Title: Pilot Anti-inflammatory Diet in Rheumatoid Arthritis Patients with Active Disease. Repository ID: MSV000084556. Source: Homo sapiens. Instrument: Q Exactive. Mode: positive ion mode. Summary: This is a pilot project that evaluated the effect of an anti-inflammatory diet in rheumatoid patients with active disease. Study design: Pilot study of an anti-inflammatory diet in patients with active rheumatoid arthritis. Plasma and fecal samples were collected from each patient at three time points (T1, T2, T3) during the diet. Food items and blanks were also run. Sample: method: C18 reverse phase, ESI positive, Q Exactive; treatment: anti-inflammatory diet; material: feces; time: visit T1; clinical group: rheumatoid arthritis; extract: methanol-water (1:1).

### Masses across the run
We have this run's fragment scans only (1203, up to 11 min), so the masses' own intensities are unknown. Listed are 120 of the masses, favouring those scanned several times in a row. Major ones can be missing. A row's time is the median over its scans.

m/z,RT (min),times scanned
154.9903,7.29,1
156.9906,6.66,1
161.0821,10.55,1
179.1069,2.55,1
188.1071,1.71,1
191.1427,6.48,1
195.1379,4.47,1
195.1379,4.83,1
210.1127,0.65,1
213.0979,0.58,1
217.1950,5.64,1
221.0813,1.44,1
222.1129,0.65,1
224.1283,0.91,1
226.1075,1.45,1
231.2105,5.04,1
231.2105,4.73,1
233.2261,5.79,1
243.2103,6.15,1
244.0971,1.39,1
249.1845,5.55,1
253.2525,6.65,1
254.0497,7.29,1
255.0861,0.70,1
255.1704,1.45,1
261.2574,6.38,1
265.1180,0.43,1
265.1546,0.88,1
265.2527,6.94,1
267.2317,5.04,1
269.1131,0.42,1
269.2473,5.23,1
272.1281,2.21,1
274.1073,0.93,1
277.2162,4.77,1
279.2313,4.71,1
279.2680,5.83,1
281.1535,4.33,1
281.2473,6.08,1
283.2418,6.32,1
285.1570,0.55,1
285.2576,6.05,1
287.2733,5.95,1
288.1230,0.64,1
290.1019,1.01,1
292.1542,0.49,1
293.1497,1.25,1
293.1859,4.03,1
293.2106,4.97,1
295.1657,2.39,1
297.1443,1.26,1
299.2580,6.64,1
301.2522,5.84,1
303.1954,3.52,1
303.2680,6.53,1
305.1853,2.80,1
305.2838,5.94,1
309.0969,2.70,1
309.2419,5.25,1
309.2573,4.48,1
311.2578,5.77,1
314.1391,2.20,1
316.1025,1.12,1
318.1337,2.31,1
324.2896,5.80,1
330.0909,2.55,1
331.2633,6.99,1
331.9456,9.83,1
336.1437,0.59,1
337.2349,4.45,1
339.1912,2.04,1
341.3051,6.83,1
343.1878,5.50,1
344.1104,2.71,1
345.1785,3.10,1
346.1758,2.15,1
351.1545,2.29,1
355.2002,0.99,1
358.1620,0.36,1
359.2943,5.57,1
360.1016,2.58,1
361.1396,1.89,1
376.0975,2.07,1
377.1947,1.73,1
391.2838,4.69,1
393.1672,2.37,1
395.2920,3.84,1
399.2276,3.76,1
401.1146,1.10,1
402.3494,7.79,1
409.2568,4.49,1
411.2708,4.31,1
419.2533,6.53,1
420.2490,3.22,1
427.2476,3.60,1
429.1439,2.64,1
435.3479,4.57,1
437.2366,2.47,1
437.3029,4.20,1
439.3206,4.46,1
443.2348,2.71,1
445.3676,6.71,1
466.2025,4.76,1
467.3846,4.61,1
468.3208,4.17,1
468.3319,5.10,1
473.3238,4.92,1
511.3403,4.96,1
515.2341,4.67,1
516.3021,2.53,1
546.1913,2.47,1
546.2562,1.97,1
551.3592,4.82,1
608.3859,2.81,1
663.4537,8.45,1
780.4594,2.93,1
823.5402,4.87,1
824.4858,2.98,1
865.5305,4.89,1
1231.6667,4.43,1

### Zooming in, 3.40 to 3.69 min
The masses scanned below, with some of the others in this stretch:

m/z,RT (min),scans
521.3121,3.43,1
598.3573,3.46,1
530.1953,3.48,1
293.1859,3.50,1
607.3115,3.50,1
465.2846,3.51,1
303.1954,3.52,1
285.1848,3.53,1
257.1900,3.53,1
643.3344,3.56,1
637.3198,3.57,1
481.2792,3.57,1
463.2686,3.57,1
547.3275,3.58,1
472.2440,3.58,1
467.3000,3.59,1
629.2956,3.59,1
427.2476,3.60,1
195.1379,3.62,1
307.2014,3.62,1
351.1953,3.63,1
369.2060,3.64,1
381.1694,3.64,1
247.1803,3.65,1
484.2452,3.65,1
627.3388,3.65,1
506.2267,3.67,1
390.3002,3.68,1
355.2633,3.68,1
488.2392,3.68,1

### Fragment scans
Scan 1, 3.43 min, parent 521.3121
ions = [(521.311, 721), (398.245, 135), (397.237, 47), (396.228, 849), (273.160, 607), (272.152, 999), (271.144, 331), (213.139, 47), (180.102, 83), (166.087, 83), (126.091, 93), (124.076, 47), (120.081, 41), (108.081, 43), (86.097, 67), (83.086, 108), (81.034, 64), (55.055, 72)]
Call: Small ions: 126.091 C7H12NO+, 86.097 C5H12N+, 83.086 C6H11+, 81.034 C5H5O+. Formula candidates: C30H41N4O4+, score 0.11. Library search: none.

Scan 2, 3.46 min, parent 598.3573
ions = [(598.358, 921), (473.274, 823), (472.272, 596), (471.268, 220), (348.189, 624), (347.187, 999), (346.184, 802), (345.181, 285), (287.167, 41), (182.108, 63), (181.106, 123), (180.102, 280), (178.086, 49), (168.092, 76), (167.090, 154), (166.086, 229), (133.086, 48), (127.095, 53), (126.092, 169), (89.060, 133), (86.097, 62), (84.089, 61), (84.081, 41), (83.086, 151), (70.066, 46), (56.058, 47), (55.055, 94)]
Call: Tentative composition C31H52NO10+. The call may need more than this one scan.

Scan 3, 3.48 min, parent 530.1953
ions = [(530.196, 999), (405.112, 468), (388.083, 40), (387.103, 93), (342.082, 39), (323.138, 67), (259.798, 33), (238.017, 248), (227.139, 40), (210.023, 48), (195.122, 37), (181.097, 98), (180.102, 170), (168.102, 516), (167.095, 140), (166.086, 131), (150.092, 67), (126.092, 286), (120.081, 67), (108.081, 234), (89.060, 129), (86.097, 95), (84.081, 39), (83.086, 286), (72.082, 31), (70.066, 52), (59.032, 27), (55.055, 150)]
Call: Small ions: 150.092 C9H12NO+, 126.092 C7H12NO+, 120.081 C8H10N+, 108.081 C7H10N+, 89.060 C4H9O2+, 86.097 C5H12N+, 84.081 C5H10N+, 83.086 C6H11+, 72.082 C4H10N+, 70.066 C4H8N+. Commonly read as 89.060 (polyethylene glycol unit), 86.097 (leucine or isoleucine immonium), though other structures fit. Formula candidates: C26H32N3O7S+, score 0.20. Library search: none.

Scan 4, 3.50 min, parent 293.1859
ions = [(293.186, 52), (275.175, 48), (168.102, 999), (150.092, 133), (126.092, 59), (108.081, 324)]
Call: Composition C16H25N2O3+; not identified further. (p = 0.98).
Peaks: m/z 108.081 C7H10N+; m/z 126.092 C7H12NO+; m/z 150.092 C9H12NO+; m/z 168.102 C9H14NO2+; m/z 275.175 C16H23N2O2+ (loss of H2O); m/z 293.186 C16H25N2O3+ (precursor)

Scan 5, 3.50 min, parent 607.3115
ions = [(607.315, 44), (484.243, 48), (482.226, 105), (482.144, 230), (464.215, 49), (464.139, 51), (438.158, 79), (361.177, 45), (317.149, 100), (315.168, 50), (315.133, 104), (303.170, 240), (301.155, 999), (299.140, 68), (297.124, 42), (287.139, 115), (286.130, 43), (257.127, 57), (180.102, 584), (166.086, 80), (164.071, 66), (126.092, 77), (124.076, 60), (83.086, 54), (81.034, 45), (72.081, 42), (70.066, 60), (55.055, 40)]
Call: Ion C33H43N4O7+, likely [M+H]+ of C33H42N4O7; structure open. (p = 0.92). Likely class: Tetrapyrroles and derivatives.
Peaks: m/z 55.055 C4H7+; m/z 70.066 C4H8N+; m/z 72.081 C4H10N+; m/z 81.034 C5H5O+; m/z 83.086 C6H11+; m/z 124.076 C7H10NO+; m/z 126.092 C7H12NO+; m/z 164.071 C9H10NO2+; m/z 166.086 C9H12NO2+; m/z 180.102 C10H14NO2+; m/z 286.130 C13H20NO6+; m/z 287.139 C16H19N2O3+; m/z 297.124 C17H17N2O3+; m/z 299.140 C17H19N2O3+; m/z 301.155 C17H21N2O3+; m/z 303.170 C17H23N2O3+; m/z 315.133 C14H21NO7+•; m/z 315.168 C13H23N4O5+; m/z 317.149 C14H23NO7+•; m/z 361.177 C19H25N2O5+; m/z 438.158 C24H24NO7+; m/z 607.315 C33H43N4O7+ (precursor)

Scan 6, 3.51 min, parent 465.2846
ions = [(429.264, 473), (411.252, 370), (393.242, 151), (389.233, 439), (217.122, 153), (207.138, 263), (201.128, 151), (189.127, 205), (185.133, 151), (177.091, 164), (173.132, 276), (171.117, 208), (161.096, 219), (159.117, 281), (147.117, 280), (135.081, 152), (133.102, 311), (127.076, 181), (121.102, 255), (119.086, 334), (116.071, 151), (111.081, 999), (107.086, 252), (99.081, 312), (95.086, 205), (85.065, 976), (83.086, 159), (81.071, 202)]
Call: Composition C26H41O7+; not identified further. (p = 0.99).
Peaks: m/z 81.071 C6H9+; m/z 83.086 C6H11+; m/z 85.065 C5H9O+; m/z 95.086 C7H11+; m/z 99.081 C6H11O+; m/z 107.086 C8H11+; m/z 111.081 C7H11O+; m/z 119.086 C9H11+; m/z 121.102 C9H13+; m/z 127.076 C7H11O2+; m/z 133.102 C10H13+; m/z 135.081 C9H11O+; m/z 147.117 C11H15+; m/z 159.117 C12H15+; m/z 161.096 C11H13O+; m/z 171.117 C13H15+; m/z 173.132 C13H17+; m/z 177.091 C11H13O2+; m/z 185.133 C14H17+; m/z 189.127 C13H17O+; m/z 201.128 C14H17O+; m/z 207.138 C13H19O2+; m/z 217.122 C14H17O2+; m/z 389.233 C23H33O5+ (loss of C3H8O2); m/z 393.242 C26H33O3+; m/z 429.264 C26H37O5+ (loss of 2 H2O)

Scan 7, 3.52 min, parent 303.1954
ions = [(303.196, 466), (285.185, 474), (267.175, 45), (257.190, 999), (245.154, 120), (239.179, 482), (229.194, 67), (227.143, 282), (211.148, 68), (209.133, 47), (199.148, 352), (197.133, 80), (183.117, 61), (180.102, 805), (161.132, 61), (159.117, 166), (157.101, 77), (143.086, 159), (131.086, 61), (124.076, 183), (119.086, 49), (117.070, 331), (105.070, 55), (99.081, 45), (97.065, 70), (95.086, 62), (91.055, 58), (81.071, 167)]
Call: Composition C19H27O3+; not identified further. (p = 1.00).
Peaks: m/z 81.071 C6H9+; m/z 91.055 C7H7+; m/z 95.086 C7H11+; m/z 97.065 C6H9O+; m/z 99.081 C6H11O+; m/z 105.070 C8H9+; m/z 117.070 C9H9+; m/z 119.086 C9H11+; m/z 131.086 C10H11+; m/z 143.086 C11H11+; m/z 157.101 C12H13+; m/z 159.117 C12H15+; m/z 161.132 C12H17+; m/z 183.117 C14H15+; m/z 197.133 C15H17+; m/z 199.148 C15H19+; m/z 209.133 C16H17+; m/z 211.148 C16H19+ (loss of C3H8O3); m/z 227.143 C16H19O+ (loss of C3H8O2); m/z 239.179 C18H23+ (loss of CH2O2 + H2O); m/z 245.154 C16H21O2+ (loss of C3H6O); m/z 257.190 C18H25O+ (loss of CH2O2); m/z 267.175 C19H23O+ (loss of 2 H2O); m/z 285.185 C19H25O2+ (loss of H2O); m/z 303.196 C19H27O3+ (precursor)

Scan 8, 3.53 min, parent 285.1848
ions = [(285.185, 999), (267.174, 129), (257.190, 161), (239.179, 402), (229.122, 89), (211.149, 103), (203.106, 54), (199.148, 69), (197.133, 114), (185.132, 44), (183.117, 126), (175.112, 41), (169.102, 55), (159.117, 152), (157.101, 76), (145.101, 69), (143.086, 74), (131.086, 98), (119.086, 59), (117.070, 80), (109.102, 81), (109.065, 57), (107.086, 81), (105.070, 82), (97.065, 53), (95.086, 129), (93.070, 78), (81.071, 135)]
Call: Composition C19H25O2+; not identified further. (p = 1.00).
Peaks: m/z 81.071 C6H9+; m/z 93.070 C7H9+; m/z 95.086 C7H11+; m/z 97.065 C6H9O+; m/z 105.070 C8H9+; m/z 107.086 C8H11+; m/z 109.065 C7H9O+; m/z 109.102 C8H13+; m/z 117.070 C9H9+; m/z 119.086 C9H11+; m/z 131.086 C10H11+; m/z 143.086 C11H11+; m/z 145.101 C11H13+; m/z 157.101 C12H13+; m/z 159.117 C12H15+; m/z 169.102 C13H13+; m/z 175.112 C12H15O+; m/z 183.117 C14H15+; m/z 185.132 C14H17+; m/z 197.133 C15H17+ (loss of C4H8O2); m/z 199.148 C15H19+ (loss of C4H6O2); m/z 203.106 C13H15O2+ (loss of C6H10); m/z 211.149 C16H19+ (loss of C3H6O2); m/z 229.122 C15H17O2+ (loss of C4H8); m/z 239.179 C18H23+ (loss of CH2O2); m/z 257.190 C18H25O+ (loss of CO); m/z 267.174 C19H23O+ (loss of H2O); m/z 285.185 C19H25O2+ (precursor)

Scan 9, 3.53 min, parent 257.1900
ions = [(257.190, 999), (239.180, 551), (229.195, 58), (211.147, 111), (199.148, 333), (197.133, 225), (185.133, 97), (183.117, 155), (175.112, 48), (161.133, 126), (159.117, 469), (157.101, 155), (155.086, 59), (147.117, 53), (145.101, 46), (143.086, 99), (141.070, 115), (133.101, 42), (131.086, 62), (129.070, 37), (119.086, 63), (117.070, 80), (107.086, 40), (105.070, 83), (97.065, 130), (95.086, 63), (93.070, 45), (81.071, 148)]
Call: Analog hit: Dehydroepiandrosterone | CC12CCC3C(CC=C4CC(O)CCC43C)C1CCC2=O | [M+H-H2O]+ | delta -14.0157 | -CH2. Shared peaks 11, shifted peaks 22. Ion formula C18H25O+. The link is tentative.
Peaks: m/z 81.071 C6H9+; m/z 93.070 C7H9+; m/z 95.086 C7H11+; m/z 97.065 C6H9O+; m/z 105.070 C8H9+; m/z 107.086 C8H11+; m/z 117.070 C9H9+; m/z 119.086 C9H11+; m/z 129.070 C10H9+; m/z 131.086 C10H11+; m/z 133.101 C10H13+; m/z 141.070 C11H9+; m/z 143.086 C11H11+; m/z 145.101 C11H13+; m/z 147.117 C11H15+; m/z 155.086 C12H11+; m/z 157.101 C12H13+; m/z 159.117 C12H15+ (loss of C6H10O); m/z 161.133 C12H17+ (loss of C6H8O); m/z 175.112 C12H15O+ (loss of C6H10); m/z 183.117 C14H15+ (loss of C4H10O); m/z 185.133 C14H17+ (loss of C4H8O); m/z 197.133 C15H17+ (loss of C3H8O); m/z 199.148 C15H19+ (loss of C3H6O); m/z 229.195 C17H25+ (loss of CO); m/z 239.180 C18H23+ (loss of H2O); m/z 257.190 C18H25O+ (precursor)

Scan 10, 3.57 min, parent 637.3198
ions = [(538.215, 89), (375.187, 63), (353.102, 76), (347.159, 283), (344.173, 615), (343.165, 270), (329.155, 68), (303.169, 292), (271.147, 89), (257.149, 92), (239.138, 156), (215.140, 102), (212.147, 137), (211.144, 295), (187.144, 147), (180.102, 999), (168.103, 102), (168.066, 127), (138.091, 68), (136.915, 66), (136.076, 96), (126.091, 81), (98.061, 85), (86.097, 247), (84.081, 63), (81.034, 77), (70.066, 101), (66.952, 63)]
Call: Small ions: 168.066 C8H10NO3+, 136.076 C8H10NO+, 126.091 C7H12NO+, 98.061 C5H8NO+, 86.097 C5H12N+, 84.081 C5H10N+, 81.034 C5H5O+, 70.066 C4H8N+. Commonly read as 86.097 (leucine or isoleucine immonium), though other structures fit. No formula scored well. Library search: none.

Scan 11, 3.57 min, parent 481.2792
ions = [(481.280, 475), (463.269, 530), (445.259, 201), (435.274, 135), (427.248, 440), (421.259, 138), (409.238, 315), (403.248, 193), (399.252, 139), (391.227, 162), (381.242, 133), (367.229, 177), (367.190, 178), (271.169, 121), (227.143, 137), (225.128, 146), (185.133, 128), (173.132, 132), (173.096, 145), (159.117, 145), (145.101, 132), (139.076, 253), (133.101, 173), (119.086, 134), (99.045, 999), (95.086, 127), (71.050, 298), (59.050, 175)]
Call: Ion C26H41O8+, likely [M+H]+ of C26H40O8; structure open. (p = 0.78).
Peaks: m/z 59.050 C3H7O+; m/z 71.050 C4H7O+; m/z 95.086 C7H11+; m/z 99.045 C5H7O2+; m/z 119.086 C9H11+; m/z 133.101 C10H13+; m/z 139.076 C8H11O2+; m/z 145.101 C11H13+; m/z 159.117 C12H15+; m/z 173.096 C12H13O+; m/z 173.132 C13H17+; m/z 185.133 C14H17+; m/z 225.128 C16H17O+; m/z 227.143 C16H19O+; m/z 271.169 C18H23O2+; m/z 367.190 C23H27O4+; m/z 367.229 C24H31O3+; m/z 391.227 C26H31O3+; m/z 399.252 C25H35O4+; m/z 403.248 C24H35O5+ (loss of C2H6O3); m/z 409.238 C26H33O4+; m/z 421.259 C24H37O6+ (loss of C2H4O2); m/z 427.248 C26H35O5+ (loss of 3 H2O); m/z 435.274 C25H39O6+ (loss of CH2O2); m/z 445.259 C26H37O6+ (loss of 2 H2O); m/z 463.269 C26H39O7+ (loss of H2O); m/z 481.280 C26H41O8+ (precursor)

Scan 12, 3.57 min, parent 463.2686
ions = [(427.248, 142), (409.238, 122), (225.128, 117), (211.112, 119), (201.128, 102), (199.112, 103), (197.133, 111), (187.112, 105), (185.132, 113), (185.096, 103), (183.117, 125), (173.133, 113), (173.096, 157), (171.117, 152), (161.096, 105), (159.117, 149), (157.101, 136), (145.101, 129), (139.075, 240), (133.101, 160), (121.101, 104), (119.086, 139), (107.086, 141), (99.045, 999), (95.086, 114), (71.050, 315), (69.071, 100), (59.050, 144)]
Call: Comes out with scan 11, and the two masses fit one molecule, C26H40O8, as [M+H]+ there and [M+H-H2O]+ here. That would make the ion C26H39O7+.
Peaks: m/z 59.050 C3H7O+; m/z 69.071 C5H9+; m/z 71.050 C4H7O+; m/z 95.086 C7H11+; m/z 99.045 C5H7O2+; m/z 107.086 C8H11+; m/z 119.086 C9H11+; m/z 121.101 C9H13+; m/z 133.101 C10H13+; m/z 139.075 C8H11O2+; m/z 145.101 C11H13+; m/z 157.101 C12H13+; m/z 159.117 C12H15+; m/z 161.096 C11H13O+; m/z 171.117 C13H15+; m/z 173.096 C12H13O+; m/z 173.133 C13H17+; m/z 183.117 C14H15+; m/z 185.096 C13H13O+; m/z 185.132 C14H17+; m/z 187.112 C13H15O+; m/z 197.133 C15H17+; m/z 199.112 C14H15O+; m/z 201.128 C14H17O+; m/z 211.112 C15H15O+; m/z 225.128 C16H17O+; m/z 409.238 C26H33O4+ (loss of 3 H2O); m/z 427.248 C26H35O5+ (loss of 2 H2O)

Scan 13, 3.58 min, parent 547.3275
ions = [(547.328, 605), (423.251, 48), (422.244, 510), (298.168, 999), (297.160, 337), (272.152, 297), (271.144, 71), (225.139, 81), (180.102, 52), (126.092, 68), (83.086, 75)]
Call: Small ions: 126.092 C7H12NO+, 83.086 C6H11+. Formula candidates: C32H43N4O4+, score 0.08. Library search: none.

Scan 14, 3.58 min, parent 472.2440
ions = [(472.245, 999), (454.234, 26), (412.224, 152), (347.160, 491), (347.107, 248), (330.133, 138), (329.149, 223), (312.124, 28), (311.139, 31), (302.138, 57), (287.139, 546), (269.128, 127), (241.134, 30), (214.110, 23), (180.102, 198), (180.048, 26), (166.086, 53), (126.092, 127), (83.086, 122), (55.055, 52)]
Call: Ion C25H34N3O6+, likely [M+H]+ of C25H33N3O6; structure open. (p = 0.89). Likely class: Tetrapyrroles and derivatives.
Peaks: m/z 55.055 C4H7+; m/z 83.086 C6H11+; m/z 126.092 C7H12NO+; m/z 166.086 C9H12NO2+; m/z 180.102 C10H14NO2+; m/z 241.134 C15H17N2O+; m/z 269.128 C16H17N2O2+; m/z 287.139 C16H19N2O3+; m/z 302.138 C17H20NO4+; m/z 311.139 C18H19N2O3+; m/z 312.124 C18H18NO4+; m/z 329.149 C18H21N2O4+; m/z 330.133 C18H20NO5+; m/z 347.160 C18H23N2O5+; m/z 412.224 C23H30N3O4+ (loss of C2H4O2); m/z 454.234 C25H32N3O5+ (loss of H2O); m/z 472.245 C25H34N3O6+ (precursor)

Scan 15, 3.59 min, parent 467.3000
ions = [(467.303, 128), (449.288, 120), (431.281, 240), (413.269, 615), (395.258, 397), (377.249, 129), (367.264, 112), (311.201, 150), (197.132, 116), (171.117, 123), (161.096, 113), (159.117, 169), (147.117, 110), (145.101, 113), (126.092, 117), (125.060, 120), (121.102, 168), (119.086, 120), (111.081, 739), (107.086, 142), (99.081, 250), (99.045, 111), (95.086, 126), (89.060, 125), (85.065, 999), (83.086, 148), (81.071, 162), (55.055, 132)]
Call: Composition C26H43O7+; not identified further. (p = 0.96).
Peaks: m/z 55.055 C4H7+; m/z 81.071 C6H9+; m/z 83.086 C6H11+; m/z 85.065 C5H9O+; m/z 95.086 C7H11+; m/z 99.045 C5H7O2+; m/z 99.081 C6H11O+; m/z 107.086 C8H11+; m/z 111.081 C7H11O+; m/z 119.086 C9H11+; m/z 121.102 C9H13+; m/z 125.060 C7H9O2+; m/z 145.101 C11H13+; m/z 147.117 C11H15+; m/z 159.117 C12H15+; m/z 161.096 C11H13O+; m/z 171.117 C13H15+; m/z 197.132 C15H17+; m/z 367.264 C25H35O2+; m/z 377.249 C26H33O2+; m/z 395.258 C26H35O3+; m/z 413.269 C26H37O4+ (loss of 3 H2O); m/z 431.281 C26H39O5+ (loss of 2 H2O); m/z 467.303 C26H43O7+ (precursor)

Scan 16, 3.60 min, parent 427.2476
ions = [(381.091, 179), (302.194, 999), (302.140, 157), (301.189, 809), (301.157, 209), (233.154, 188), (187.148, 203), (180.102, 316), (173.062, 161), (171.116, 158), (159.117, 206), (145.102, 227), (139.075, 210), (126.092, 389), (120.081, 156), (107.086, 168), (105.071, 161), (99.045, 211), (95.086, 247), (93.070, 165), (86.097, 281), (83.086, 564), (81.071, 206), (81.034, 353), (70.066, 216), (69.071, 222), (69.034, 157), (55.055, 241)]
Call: Small ions: 171.116 C13H15+, 159.117 C12H15+, 145.102 C11H13+, 126.092 C7H12NO+, 120.081 C8H10N+, 107.086 C8H11+, 99.045 C5H7O2+, 95.086 C7H11+, 93.070 C7H9+, 86.097 C5H12N+, 83.086 C6H11+, 81.071 C6H9+, 81.034 C5H5O+, 70.066 C4H8N+, 69.071 C5H9+, 69.034 C4H5O+. Commonly read as 120.081 (phenylalanine immonium), 86.097 (leucine or isoleucine immonium), 70.066 (proline immonium), though other structures fit. No formula scored well. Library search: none.

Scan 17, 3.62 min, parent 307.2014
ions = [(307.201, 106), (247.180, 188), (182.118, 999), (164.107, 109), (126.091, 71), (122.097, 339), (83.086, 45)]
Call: Tentative composition C17H27N2O3+. (p = 0.51).
Peaks: m/z 83.086 C6H11+; m/z 122.097 C8H12N+; m/z 126.091 C7H12NO+; m/z 164.107 C10H14NO+; m/z 182.118 C10H16NO2+; m/z 247.180 C15H23N2O+ (loss of C2H4O2); m/z 307.201 C17H27N2O3+ (precursor)

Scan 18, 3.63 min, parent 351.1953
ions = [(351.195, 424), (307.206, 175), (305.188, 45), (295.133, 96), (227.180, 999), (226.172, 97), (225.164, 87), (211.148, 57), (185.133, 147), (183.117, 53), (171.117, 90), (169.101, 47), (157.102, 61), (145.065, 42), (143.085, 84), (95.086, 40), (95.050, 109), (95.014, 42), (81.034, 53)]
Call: Composition C23H27O3+; not identified further. This ion alone may not settle the call. (p = 0.97).
Peaks: m/z 81.034 C5H5O+; m/z 95.014 C5H3O2+; m/z 95.050 C6H7O+; m/z 95.086 C7H11+; m/z 143.085 C11H11+; m/z 145.065 C10H9O+; m/z 157.102 C12H13+; m/z 169.101 C13H13+; m/z 171.117 C13H15+; m/z 183.117 C14H15+; m/z 185.133 C14H17+; m/z 211.148 C16H19+; m/z 225.164 C17H21+; m/z 227.180 C17H23+; m/z 295.133 C19H19O3+ (loss of C4H8); m/z 307.206 C22H27O+ (loss of CO2); m/z 351.195 C23H27O3+ (precursor)

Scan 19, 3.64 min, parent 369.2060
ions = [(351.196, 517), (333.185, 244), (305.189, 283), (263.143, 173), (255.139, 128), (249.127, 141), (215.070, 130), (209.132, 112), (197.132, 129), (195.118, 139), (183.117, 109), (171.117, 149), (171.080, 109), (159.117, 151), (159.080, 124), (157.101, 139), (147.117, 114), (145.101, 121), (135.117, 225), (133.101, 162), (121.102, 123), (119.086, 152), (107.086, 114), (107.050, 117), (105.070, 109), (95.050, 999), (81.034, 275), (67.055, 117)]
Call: Composition C23H29O4+; not identified further. (p = 0.99).
Peaks: m/z 67.055 C5H7+; m/z 81.034 C5H5O+; m/z 95.050 C6H7O+; m/z 105.070 C8H9+; m/z 107.050 C7H7O+; m/z 107.086 C8H11+; m/z 119.086 C9H11+; m/z 121.102 C9H13+; m/z 133.101 C10H13+; m/z 135.117 C10H15+; m/z 145.101 C11H13+; m/z 147.117 C11H15+; m/z 157.101 C12H13+; m/z 159.080 C11H11O+; m/z 159.117 C12H15+; m/z 171.080 C12H11O+; m/z 171.117 C13H15+; m/z 183.117 C14H15+; m/z 195.118 C15H15+; m/z 197.132 C15H17+; m/z 209.132 C16H17+; m/z 215.070 C13H11O3+; m/z 249.127 C18H17O+; m/z 255.139 C17H19O2+; m/z 263.143 C19H19O+; m/z 333.185 C23H25O2+ (loss of 2 H2O); m/z 351.196 C23H27O3+ (loss of H2O)

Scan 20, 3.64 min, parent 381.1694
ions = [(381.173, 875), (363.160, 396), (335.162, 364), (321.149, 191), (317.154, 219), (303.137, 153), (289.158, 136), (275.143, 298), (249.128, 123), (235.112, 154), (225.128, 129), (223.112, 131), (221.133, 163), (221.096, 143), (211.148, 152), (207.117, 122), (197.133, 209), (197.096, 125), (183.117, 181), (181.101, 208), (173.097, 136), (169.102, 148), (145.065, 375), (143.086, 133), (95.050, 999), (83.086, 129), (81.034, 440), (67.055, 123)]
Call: Composition C23H25O5+; not identified further. (p = 1.00).
Peaks: m/z 67.055 C5H7+; m/z 81.034 C5H5O+; m/z 83.086 C6H11+; m/z 95.050 C6H7O+; m/z 143.086 C11H11+; m/z 145.065 C10H9O+; m/z 169.102 C13H13+; m/z 173.097 C12H13O+; m/z 181.101 C14H13+; m/z 183.117 C14H15+; m/z 197.096 C14H13O+; m/z 197.133 C15H17+; m/z 207.117 C16H15+; m/z 211.148 C16H19+; m/z 221.096 C16H13O+; m/z 221.133 C17H17+; m/z 223.112 C16H15O+; m/z 225.128 C16H17O+; m/z 235.112 C17H15O+; m/z 249.128 C18H17O+; m/z 275.143 C20H19O+; m/z 289.158 C21H21O+ (loss of C2H4O4); m/z 303.137 C21H19O2+ (loss of C2H6O3); m/z 317.154 C22H21O2+ (loss of CH2O2 + H2O); m/z 321.149 C21H21O3+ (loss of C2H4O2); m/z 363.160 C23H23O4+ (loss of H2O); m/z 381.173 C23H25O5+ (precursor)

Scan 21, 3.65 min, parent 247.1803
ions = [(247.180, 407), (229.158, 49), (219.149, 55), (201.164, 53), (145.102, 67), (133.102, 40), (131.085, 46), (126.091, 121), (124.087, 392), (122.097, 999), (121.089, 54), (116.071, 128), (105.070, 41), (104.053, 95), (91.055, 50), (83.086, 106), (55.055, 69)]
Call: Composition C15H23N2O+; not identified further. (p = 0.98).
Peaks: m/z 55.055 C4H7+; m/z 83.086 C6H11+; m/z 91.055 C7H7+; m/z 105.070 C8H9+; m/z 122.097 C8H12N+; m/z 131.085 C10H11+; m/z 133.102 C10H13+; m/z 145.102 C11H13+; m/z 219.149 C13H19N2O+ (loss of C2H4); m/z 247.180 C15H23N2O+ (precursor)

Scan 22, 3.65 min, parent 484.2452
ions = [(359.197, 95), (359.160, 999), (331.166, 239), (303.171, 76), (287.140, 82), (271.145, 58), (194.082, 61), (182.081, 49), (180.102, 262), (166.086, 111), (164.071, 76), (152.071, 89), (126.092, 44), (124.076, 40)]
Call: Ion C26H34N3O6+, likely [M+H]+ of C26H33N3O6; structure open. (p = 0.91). Likely class: Tetrapyrroles and derivatives.
Peaks: m/z 124.076 C7H10NO+; m/z 126.092 C7H12NO+; m/z 152.071 C8H10NO2+; m/z 164.071 C9H10NO2+; m/z 166.086 C9H12NO2+; m/z 180.102 C10H14NO2+; m/z 182.081 C9H12NO3+; m/z 194.082 C10H12NO3+; m/z 271.145 C16H19N2O2+; m/z 287.140 C16H19N2O3+; m/z 303.171 C17H23N2O3+; m/z 331.166 C18H23N2O4+; m/z 359.160 C19H23N2O5+; m/z 359.197 C20H27N2O4+

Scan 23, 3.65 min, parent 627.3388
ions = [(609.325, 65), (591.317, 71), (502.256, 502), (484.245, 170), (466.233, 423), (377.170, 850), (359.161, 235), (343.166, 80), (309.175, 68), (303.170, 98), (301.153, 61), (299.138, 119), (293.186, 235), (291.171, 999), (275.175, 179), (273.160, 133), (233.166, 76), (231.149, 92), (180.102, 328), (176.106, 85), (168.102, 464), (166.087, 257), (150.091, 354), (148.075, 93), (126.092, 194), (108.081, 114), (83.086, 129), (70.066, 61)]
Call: Ion C33H47N4O8+, likely [M+H]+ of C33H46N4O8; structure open. (p = 0.95). Likely class: Tetrapyrroles and derivatives.
Peaks: m/z 70.066 C4H8N+; m/z 83.086 C6H11+; m/z 108.081 C7H10N+; m/z 126.092 C7H12NO+; m/z 148.075 C9H10NO+; m/z 150.091 C9H12NO+; m/z 166.087 C9H12NO2+; m/z 168.102 C9H14NO2+; m/z 180.102 C10H14NO2+; m/z 233.166 C14H21N2O+; m/z 273.160 C16H21N2O2+; m/z 275.175 C16H23N2O2+; m/z 291.171 C16H23N2O3+; m/z 293.186 C16H25N2O3+; m/z 299.138 C14H21NO6+•; m/z 303.170 C17H23N2O3+; m/z 343.166 C19H23N2O4+; m/z 359.161 C19H23N2O5+; m/z 377.170 C19H25N2O6+; m/z 466.233 C26H32N3O5+; m/z 484.245 C26H34N3O6+; m/z 502.256 C26H36N3O7+; m/z 591.317 C33H43N4O6+ (loss of 2 H2O)

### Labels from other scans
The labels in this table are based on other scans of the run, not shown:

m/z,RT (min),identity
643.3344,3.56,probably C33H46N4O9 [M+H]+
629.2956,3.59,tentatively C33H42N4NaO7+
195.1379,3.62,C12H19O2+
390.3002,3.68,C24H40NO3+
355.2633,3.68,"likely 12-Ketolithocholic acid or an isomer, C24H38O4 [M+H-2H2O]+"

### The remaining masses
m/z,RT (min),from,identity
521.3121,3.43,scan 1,unknown
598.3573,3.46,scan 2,tentatively C31H52NO10+
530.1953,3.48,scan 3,unknown
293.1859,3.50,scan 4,C16H25N2O3+
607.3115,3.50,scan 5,probably C33H42N4O7 [M+H]+
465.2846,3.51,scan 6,C26H41O7+
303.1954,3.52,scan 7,C19H27O3+
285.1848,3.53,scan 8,C19H25O2+
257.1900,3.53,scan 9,C18H25O+
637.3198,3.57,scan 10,unknown
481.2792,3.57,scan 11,probably C26H40O8 [M+H]+
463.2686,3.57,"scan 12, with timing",probably [M+H-H2O]+ of the molecule that gives 481.2792 (C26H40O8)
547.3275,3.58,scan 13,unknown
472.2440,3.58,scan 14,probably C25H33N3O6 [M+H]+
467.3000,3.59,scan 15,C26H43O7+
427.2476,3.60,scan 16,unknown
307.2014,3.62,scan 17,tentatively C17H27N2O3+
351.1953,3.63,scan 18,probably C23H27O3+
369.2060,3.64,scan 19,C23H29O4+
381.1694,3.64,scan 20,C23H25O5+
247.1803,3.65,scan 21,C15H23N2O+
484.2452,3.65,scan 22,probably C26H33N3O6 [M+H]+
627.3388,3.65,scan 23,probably C33H46N4O8 [M+H]+
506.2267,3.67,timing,probably [M+Na]+ of the molecule that gives 484.2452 (C26H33N3O6)
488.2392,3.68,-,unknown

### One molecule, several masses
- At 3.57 min, 2 masses probably come from one molecule, C26H40O8: 481.2792 [M+H]+ and 463.2686 [M+H-H2O]+.
- At 3.65 min, 2 masses probably come from one molecule, C26H33N3O6: 484.2452 [M+H]+ and 506.2267 [M+Na]+.